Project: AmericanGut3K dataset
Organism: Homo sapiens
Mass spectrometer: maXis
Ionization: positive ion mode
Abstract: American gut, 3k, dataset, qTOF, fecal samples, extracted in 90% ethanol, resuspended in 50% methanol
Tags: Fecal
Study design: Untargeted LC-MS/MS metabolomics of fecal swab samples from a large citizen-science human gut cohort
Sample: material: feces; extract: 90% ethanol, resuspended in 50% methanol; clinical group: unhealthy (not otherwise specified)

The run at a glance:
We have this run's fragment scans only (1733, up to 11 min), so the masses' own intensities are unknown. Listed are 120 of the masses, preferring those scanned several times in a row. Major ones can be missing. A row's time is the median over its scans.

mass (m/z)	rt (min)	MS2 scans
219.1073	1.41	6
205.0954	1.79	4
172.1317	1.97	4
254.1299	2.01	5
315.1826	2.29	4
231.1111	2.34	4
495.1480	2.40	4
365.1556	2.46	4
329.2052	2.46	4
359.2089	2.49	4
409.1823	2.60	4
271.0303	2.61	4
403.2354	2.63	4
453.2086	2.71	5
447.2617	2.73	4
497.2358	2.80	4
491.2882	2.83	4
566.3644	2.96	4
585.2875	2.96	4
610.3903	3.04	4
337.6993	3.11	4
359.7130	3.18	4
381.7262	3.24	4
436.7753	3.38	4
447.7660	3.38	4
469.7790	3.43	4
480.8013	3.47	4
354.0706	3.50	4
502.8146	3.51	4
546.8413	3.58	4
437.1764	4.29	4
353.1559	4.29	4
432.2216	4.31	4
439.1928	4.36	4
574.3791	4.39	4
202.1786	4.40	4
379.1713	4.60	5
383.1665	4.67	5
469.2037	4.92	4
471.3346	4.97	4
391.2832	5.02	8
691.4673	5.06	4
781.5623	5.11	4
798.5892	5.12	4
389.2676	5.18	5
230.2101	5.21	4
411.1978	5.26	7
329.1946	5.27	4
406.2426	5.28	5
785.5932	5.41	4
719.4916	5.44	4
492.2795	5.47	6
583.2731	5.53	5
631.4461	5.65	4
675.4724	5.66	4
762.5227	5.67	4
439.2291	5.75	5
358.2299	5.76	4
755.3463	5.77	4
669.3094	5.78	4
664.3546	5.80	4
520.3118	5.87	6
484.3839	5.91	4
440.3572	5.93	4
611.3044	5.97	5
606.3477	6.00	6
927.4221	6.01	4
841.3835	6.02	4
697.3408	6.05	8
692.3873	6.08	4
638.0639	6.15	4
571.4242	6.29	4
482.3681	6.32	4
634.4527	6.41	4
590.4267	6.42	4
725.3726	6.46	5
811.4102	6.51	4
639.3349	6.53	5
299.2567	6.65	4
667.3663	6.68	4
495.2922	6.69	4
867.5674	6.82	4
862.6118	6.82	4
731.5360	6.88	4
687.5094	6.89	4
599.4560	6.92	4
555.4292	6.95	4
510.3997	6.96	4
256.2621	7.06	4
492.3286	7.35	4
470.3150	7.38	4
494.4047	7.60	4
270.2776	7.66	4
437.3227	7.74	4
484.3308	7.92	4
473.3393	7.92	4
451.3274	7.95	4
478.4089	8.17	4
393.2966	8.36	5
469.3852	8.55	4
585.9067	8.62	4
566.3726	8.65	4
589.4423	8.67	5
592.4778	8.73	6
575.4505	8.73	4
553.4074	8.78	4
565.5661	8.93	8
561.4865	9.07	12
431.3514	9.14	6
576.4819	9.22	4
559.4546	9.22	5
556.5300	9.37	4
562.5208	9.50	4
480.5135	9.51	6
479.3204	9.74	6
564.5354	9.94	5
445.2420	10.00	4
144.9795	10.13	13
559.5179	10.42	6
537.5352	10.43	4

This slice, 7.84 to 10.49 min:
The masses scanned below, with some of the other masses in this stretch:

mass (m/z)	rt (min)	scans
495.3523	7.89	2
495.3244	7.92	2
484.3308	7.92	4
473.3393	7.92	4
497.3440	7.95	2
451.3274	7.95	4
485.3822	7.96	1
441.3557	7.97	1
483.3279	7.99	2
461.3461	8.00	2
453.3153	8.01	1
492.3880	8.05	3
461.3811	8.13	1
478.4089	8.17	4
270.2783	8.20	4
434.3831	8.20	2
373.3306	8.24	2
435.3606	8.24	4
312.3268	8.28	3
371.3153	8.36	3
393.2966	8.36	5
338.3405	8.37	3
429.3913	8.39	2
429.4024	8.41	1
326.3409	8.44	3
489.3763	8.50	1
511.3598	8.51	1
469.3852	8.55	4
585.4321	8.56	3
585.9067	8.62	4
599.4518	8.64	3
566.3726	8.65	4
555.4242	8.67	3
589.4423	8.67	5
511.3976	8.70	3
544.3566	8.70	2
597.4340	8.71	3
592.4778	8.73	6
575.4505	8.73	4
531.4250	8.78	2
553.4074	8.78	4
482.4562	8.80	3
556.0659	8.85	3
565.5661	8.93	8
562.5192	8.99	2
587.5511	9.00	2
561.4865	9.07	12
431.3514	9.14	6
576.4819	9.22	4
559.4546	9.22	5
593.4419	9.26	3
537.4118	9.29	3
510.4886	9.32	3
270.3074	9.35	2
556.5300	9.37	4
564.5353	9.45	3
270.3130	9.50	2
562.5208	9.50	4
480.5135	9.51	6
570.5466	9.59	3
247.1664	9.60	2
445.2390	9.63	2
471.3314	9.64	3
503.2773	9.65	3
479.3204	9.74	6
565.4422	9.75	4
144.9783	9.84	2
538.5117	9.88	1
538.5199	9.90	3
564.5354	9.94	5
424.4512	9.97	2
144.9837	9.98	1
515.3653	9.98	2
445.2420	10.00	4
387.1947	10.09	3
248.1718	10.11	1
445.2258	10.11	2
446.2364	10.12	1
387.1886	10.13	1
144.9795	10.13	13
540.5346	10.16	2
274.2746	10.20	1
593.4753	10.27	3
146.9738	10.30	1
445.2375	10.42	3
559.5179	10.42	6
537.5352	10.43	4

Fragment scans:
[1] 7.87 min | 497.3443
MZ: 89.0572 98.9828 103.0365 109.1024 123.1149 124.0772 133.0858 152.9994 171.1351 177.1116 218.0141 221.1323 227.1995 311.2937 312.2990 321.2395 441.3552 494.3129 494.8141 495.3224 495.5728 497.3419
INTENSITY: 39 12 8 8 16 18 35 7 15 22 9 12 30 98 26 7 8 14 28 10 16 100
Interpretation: Ion formula probably C26H50NaO7+.
Assigned peaks: 497.3419: C26H50NaO7+ precursor | 321.2395: C18H34NaO3+ | 311.2937: C20H39O2+ | 227.1995: C14H27O2+ | 221.1323: C17H17+

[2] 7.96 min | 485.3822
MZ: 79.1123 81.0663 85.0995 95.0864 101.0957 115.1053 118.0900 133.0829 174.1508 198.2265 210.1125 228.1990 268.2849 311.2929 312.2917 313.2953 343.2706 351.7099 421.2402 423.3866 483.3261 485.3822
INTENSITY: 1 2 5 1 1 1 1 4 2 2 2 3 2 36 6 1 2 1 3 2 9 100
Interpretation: Ion formula probably C28H53O6+. A better scan would help confirm this.
Structure candidates for C28H52O6 [M+H]+, most likely first: C=C(C)C(=O)OCCOCCOCCOC(=O)CCCCCCCCCCCCCCCCC, p=20% | none of these, p=80%
Assigned peaks: 485.3822: C28H53O6+ precursor | 311.2929: C20H39O2+

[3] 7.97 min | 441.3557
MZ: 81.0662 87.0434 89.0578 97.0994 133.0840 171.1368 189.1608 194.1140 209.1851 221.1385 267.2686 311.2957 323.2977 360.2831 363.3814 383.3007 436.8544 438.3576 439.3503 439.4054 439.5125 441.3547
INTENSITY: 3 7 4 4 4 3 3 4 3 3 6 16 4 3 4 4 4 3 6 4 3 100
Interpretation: Ion formula probably C26H49O5+. A better scan would help confirm this.

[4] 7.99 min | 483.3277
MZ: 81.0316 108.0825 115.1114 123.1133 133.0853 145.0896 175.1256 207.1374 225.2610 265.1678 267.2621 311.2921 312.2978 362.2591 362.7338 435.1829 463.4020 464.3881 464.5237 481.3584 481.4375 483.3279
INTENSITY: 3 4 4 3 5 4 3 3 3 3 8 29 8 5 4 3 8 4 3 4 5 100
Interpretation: Ion formula probably C25H48NaO7+. This ion alone may not settle the call.

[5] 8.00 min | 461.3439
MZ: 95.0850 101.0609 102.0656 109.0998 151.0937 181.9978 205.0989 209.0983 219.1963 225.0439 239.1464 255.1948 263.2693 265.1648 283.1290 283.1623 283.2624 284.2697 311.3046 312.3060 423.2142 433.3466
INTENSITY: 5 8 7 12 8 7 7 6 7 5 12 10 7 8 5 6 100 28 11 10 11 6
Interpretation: Ion formula probably C25H49O7+. A better scan would help confirm this.
Structure candidates for C25H48O7 [M+H]+, most likely first: CCCCCCCCCCCCCCCC(=O)OCCOCCOCCOCC(=O)OC, p=10% | CCCCCCCCCCCCCCCC(=O)OCCOCCOCCOCCC(=O)O, p=6% | none of these, p=84%
Assigned peaks: 283.2624: C18H35O2+ | 265.1648: C12H25O6+ | 255.1948: C15H27O3+ | 219.1963: C12H27O3+ | 95.0850: C7H11+

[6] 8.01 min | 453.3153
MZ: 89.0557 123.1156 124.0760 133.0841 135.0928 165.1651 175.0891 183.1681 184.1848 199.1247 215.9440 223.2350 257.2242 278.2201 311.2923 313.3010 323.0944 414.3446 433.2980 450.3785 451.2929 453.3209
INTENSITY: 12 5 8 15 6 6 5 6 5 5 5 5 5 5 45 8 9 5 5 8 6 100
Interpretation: Ion formula probably C24H46NaO6+. A better scan would help confirm this.

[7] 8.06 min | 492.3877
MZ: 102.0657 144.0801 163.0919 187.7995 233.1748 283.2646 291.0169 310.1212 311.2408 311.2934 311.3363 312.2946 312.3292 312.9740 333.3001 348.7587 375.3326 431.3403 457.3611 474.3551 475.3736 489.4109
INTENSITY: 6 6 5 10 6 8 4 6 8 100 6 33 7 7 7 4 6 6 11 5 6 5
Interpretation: Ion formula probably C26H54NO7+. This ion alone may not settle the call.
Assigned peaks: 333.3001: C19H41O4+ | 311.2934: C20H39O2+ | 233.1748: C12H25O4+

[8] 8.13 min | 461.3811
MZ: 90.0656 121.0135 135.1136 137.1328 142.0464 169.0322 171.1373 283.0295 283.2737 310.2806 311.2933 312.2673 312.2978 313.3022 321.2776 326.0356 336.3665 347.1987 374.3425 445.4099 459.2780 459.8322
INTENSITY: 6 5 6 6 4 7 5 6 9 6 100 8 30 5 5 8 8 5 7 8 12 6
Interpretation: C26H53O6+; most likely C26H52O6 as [M+H]+. No structure assigned. A better scan would help confirm this.
Assigned peaks: 311.2933: C20H39O2+ | 171.1373: C10H19O2+ | 137.1328: C10H17+ | 121.0135: C3H5O5+

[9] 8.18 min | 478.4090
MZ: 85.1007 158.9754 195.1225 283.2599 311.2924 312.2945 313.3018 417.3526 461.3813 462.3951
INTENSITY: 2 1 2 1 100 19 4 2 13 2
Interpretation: Comes out with scan 8, and together they fit one molecule, C26H52O6, as [M+H]+ there and [M+NH4]+ here. That would make the ion C26H56NO6+.

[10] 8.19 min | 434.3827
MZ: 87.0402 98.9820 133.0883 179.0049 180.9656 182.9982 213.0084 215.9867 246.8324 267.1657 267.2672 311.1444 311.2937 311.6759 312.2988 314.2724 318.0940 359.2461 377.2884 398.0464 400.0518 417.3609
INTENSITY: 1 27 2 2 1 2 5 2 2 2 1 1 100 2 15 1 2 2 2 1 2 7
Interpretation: Composition C24H52NO5+; not identified further. Much of the strong signal is not assigned to this ion.

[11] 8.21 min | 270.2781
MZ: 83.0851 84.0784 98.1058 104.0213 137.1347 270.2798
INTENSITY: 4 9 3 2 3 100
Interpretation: Composition C17H36NO+; not identified further. A better scan would help confirm this.

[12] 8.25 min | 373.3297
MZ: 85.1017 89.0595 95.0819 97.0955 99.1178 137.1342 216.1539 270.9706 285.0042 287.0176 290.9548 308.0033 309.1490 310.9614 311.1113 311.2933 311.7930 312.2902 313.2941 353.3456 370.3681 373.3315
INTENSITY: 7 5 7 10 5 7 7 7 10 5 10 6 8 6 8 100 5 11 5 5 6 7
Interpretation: Ion formula probably C22H45O4+.
Structure candidates for C22H44O4 [M+H]+, most likely first: 2-(2-hydroxyethoxy)ethyl octadecanoate, CCCCCCCCCCCCCCCCCC(=O)OCCOCCO, p=38% | 2-(2-hydroxyethoxy)ethyl 16-methylheptadecanoate, CC(C)CCCCCCCCCCCCCCC(=O)OCCOCCO, p=7% | none of these, p=55%
Assigned peaks: 373.3315: C22H45O4+ precursor | 311.2933: C20H39O2+ (C2H6O2 lost) | 85.1017: C6H13+

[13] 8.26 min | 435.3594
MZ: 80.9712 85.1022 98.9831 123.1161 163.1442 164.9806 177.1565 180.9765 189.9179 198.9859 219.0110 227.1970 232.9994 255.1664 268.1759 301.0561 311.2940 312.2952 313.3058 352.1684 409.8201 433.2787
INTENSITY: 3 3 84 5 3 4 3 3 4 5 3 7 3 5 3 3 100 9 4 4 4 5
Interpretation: Composition C24H52O4P+; not identified further. A better scan would help confirm this.

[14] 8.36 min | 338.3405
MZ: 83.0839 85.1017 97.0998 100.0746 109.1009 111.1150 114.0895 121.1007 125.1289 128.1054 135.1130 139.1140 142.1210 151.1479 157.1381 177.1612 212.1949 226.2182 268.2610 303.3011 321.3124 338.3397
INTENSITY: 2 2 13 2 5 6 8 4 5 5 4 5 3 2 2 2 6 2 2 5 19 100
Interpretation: Composition C22H44NO+; not identified further. A better scan would help confirm this.

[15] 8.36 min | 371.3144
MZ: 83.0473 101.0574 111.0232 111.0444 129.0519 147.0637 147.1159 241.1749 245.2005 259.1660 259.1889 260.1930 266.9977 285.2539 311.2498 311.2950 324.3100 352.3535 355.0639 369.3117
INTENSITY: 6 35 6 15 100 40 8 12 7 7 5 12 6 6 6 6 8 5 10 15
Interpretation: Composition C22H43O4+; not identified further. A better scan would help confirm this. Much of the strong signal is not assigned to this ion.

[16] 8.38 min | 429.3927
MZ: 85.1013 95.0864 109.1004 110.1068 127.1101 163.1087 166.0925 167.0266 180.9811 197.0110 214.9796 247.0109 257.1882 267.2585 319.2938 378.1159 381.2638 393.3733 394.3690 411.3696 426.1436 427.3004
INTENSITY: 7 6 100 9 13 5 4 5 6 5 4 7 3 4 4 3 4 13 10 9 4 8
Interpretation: Composition C26H53O4+; not identified further. A better scan would help confirm this.
Assigned peaks: 393.3733: C26H49O2+ (2 H2O lost) | 109.1004: C8H13+ | 95.0864: C7H11+ | 85.1013: C6H13+

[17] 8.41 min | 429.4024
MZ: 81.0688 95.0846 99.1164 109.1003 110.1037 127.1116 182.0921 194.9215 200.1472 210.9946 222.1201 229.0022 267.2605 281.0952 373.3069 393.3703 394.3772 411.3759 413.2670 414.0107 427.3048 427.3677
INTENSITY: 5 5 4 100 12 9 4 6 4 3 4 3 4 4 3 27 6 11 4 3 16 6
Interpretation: Ranked ion formulas (unconfirmed): C25H53N2O3+ 0.09. Small ions: 109.1003 C8H13+.

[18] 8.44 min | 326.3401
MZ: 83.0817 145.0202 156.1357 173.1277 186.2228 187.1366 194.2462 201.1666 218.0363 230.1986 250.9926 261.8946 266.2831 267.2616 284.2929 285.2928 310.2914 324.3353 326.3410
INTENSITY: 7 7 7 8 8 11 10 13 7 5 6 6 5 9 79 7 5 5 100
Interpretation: Composition C21H44NO+; not identified further. A better scan would help confirm this.
Structure candidates for C21H43NO [M+H]+, most likely first: N-propan-2-yloctadecanamide, CCCCCCCCCCCCCCCCCC(=O)NC(C)C, p=10% | 16-methyl-N-propan-2-ylheptadecanamide, CC(C)CCCCCCCCCCCCCCC(=O)NC(C)C, p=5% | none of these, p=85%
Assigned peaks: 284.2929: C18H38NO+ (C3H6 lost) | 266.2831: C18H36N+ (C3H8O lost)

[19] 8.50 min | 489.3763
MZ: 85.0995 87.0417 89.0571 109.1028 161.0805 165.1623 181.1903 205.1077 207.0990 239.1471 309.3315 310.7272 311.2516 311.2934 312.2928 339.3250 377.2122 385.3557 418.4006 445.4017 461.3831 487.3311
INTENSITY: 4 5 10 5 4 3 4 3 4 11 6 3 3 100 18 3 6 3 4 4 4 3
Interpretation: Composition C27H53O7+; not identified further. A better scan would help confirm this.
Assigned peaks: 311.2934: C20H39O2+ | 239.1471: C10H23O6+

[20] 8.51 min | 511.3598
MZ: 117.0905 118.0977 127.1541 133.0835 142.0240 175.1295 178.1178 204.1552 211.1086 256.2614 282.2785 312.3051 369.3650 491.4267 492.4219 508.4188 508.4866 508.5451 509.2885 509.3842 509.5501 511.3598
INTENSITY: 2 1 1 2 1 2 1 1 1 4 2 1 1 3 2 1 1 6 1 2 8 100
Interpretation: Ion formula probably C27H52NaO7+. This ion alone may not settle the call.

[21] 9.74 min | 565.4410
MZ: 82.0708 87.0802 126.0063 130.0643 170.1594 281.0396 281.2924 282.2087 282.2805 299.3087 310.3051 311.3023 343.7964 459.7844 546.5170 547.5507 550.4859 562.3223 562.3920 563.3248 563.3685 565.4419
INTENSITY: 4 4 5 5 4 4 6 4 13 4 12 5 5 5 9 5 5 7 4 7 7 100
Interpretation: Ion formula probably C32H62NaO6+. This ion alone may not settle the call.

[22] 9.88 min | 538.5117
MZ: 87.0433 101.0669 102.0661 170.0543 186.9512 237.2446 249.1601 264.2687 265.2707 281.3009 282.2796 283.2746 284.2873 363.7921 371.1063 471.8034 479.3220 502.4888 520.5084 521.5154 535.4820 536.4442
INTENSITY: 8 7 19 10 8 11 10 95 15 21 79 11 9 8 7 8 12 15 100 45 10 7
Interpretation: Losses from the precursor: 2 H2O to 502.4888. Small ions: 87.0433 C4H7O2+.

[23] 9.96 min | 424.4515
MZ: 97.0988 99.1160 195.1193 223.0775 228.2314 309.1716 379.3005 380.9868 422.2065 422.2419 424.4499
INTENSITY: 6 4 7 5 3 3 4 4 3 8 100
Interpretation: Ion formula probably C28H58NO+. A better scan would help confirm this.

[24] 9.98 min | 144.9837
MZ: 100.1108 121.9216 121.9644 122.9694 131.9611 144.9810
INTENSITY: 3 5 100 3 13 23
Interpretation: Ion formula probably C5H2N2NaS+. A better scan would help confirm this. Much of the strong signal is not assigned to this ion.

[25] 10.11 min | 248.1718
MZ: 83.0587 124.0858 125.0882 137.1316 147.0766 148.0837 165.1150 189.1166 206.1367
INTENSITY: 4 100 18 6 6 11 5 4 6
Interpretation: Ion formula probably C16H23O2+. What was isolated is the M+1 isotope of that ion.

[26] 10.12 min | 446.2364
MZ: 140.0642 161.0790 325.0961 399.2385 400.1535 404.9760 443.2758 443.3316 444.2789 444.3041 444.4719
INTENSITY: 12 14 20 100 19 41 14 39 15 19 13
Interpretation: [M+H]+ of C25H35NO4S; best candidate, uncertain: Lomibuvir, CC1CCC(C(=O)N(c2cc(C#CC(C)(C)C)sc2C(=O)O)C2CCC(O)CC2)CC1.

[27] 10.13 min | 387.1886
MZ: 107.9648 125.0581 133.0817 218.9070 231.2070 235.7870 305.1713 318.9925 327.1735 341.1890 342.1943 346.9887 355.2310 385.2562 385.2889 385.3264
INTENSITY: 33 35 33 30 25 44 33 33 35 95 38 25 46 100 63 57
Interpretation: Ion formula probably C21H27N2O5+. A better scan would help confirm this.

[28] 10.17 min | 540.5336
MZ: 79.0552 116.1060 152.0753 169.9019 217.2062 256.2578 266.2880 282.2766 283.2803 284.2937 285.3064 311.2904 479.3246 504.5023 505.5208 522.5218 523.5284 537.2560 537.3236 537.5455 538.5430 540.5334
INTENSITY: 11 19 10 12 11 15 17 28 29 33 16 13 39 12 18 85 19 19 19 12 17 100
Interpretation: Ion formula probably C34H70NO3+.

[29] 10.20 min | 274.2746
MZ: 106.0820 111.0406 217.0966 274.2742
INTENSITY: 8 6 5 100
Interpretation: Ion formula probably C16H36NO2+.

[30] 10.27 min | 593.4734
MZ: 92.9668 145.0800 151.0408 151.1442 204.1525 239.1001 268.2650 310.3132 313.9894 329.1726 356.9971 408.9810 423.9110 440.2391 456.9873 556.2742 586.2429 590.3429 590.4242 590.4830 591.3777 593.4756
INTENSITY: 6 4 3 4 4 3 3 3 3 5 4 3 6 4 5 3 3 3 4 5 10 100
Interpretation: Ion formula probably C36H65O6+. A better scan would help confirm this.

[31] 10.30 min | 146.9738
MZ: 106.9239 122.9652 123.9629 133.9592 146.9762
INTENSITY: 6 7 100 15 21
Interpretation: Likely inorganic or metal-containing ion.

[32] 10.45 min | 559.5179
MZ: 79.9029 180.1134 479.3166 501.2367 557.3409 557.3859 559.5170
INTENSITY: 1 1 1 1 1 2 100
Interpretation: Ion formula probably C34H68N2NaO2+. This ion alone may not settle the call.

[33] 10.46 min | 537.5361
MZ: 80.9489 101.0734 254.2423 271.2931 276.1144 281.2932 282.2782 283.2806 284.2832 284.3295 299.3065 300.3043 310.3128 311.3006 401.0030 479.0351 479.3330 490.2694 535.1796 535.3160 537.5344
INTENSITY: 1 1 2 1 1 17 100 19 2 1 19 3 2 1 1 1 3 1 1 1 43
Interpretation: Tentatively N-[2-(hexadecanoylamino)ethyl]hexadecanamide, CCCCCCCCCCCCCCCC(=O)NCCNC(=O)CCCCCCCCCCCCCCC or a related isomer (C34H68N2O2, [M+H]+). Class: Fatty Acyls.
Assigned peaks: 537.5344: C34H69N2O2+ precursor | 299.3065: C18H39N2O+ | 282.2782: C18H36NO+ | 281.2932: C18H37N2+

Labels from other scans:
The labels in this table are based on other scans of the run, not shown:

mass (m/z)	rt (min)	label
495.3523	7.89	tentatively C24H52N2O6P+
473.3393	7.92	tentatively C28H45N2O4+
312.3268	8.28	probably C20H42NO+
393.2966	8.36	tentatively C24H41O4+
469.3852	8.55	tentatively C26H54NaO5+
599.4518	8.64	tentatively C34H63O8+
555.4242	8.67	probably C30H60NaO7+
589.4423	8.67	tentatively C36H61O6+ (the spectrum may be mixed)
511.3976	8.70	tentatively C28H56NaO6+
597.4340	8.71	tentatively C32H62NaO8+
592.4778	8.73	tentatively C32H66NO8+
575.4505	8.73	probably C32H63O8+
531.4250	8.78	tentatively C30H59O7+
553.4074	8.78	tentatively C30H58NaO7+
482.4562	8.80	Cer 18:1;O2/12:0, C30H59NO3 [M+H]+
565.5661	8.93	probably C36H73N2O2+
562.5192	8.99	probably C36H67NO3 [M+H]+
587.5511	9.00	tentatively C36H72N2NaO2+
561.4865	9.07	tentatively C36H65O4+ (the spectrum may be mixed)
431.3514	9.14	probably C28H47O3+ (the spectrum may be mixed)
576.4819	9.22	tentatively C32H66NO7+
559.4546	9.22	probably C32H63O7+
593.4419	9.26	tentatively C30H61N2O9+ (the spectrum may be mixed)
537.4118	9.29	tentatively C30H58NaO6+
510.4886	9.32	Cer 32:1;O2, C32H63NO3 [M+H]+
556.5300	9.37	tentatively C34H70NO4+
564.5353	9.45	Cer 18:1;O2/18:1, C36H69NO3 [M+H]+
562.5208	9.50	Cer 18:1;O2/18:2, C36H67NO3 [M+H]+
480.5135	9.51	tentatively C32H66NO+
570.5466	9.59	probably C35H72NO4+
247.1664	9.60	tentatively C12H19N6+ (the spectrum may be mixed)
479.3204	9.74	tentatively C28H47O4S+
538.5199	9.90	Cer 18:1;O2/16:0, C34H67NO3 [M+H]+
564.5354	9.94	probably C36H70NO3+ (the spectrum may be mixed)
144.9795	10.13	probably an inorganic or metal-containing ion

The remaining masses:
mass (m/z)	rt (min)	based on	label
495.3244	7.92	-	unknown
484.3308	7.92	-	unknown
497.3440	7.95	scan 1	tentatively C26H50NaO7+
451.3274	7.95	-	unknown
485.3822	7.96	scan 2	tentatively C28H53O6+
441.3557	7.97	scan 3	tentatively C26H49O5+
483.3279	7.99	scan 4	tentatively C25H48NaO7+
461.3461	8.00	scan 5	tentatively C25H49O7+
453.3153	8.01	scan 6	tentatively C24H46NaO6+
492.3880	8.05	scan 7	tentatively C26H54NO7+
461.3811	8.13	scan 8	probably C26H52O6 [M+H]+
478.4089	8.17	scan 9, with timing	probably [M+NH4]+ of the molecule that gives 461.3811 (C26H52O6)
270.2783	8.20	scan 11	probably C17H36NO+
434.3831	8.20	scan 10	probably C24H52NO5+ (the spectrum may be mixed)
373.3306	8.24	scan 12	tentatively C22H45O4+
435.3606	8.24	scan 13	probably C24H52O4P+
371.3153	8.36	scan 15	probably C22H43O4+ (the spectrum may be mixed)
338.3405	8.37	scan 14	probably C22H44NO+
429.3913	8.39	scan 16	probably C26H53O4+
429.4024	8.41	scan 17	unknown
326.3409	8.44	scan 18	probably C21H44NO+
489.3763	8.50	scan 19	probably C27H53O7+
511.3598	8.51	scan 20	tentatively C27H52NaO7+
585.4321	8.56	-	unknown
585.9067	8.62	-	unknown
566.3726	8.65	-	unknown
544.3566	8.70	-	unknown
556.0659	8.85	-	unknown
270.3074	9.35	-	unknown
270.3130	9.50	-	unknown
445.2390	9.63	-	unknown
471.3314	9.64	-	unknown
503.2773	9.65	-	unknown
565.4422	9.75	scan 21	tentatively C32H62NaO6+
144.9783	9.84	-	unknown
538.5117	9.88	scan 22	unknown
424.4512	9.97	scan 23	tentatively C28H58NO+
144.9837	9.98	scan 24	tentatively C5H2N2NaS+ (the spectrum may be mixed)
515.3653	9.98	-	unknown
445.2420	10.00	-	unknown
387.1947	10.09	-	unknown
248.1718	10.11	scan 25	perhaps an isotope peak of C16H23O2+
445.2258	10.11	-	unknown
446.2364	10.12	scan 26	tentatively Lomibuvir, C25H35NO4S [M+H]+
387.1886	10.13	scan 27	tentatively C21H27N2O5+
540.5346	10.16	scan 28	tentatively C34H70NO3+
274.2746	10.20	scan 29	tentatively C16H36NO2+
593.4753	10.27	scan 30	tentatively C36H65O6+
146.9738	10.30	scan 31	probably an inorganic or metal-containing ion
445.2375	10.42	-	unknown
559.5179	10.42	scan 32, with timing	probably [M+Na]+ of the molecule that gives 537.5352 (tentatively N-[2-(hexadecanoylamino)ethyl]hexadecanamide or an isomer), usually a lab contaminant
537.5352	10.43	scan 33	tentatively N-[2-(hexadecanoylamino)ethyl]hexadecanamide or an isomer, C34H68N2O2 [M+H]+, usually a lab contaminant

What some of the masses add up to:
- At 8.13 min, 2 masses probably come from one molecule, C26H52O6: 461.3811 [M+H]+ and 478.4089 [M+NH4]+.
- At 10.43 min, 2 masses probably come from one molecule, tentatively N-[2-(hexadecanoylamino)ethyl]hexadecanamide or an isomer (C34H68N2O2), usually a lab contaminant: 537.5352 [M+H]+ and 559.5179 [M+Na]+.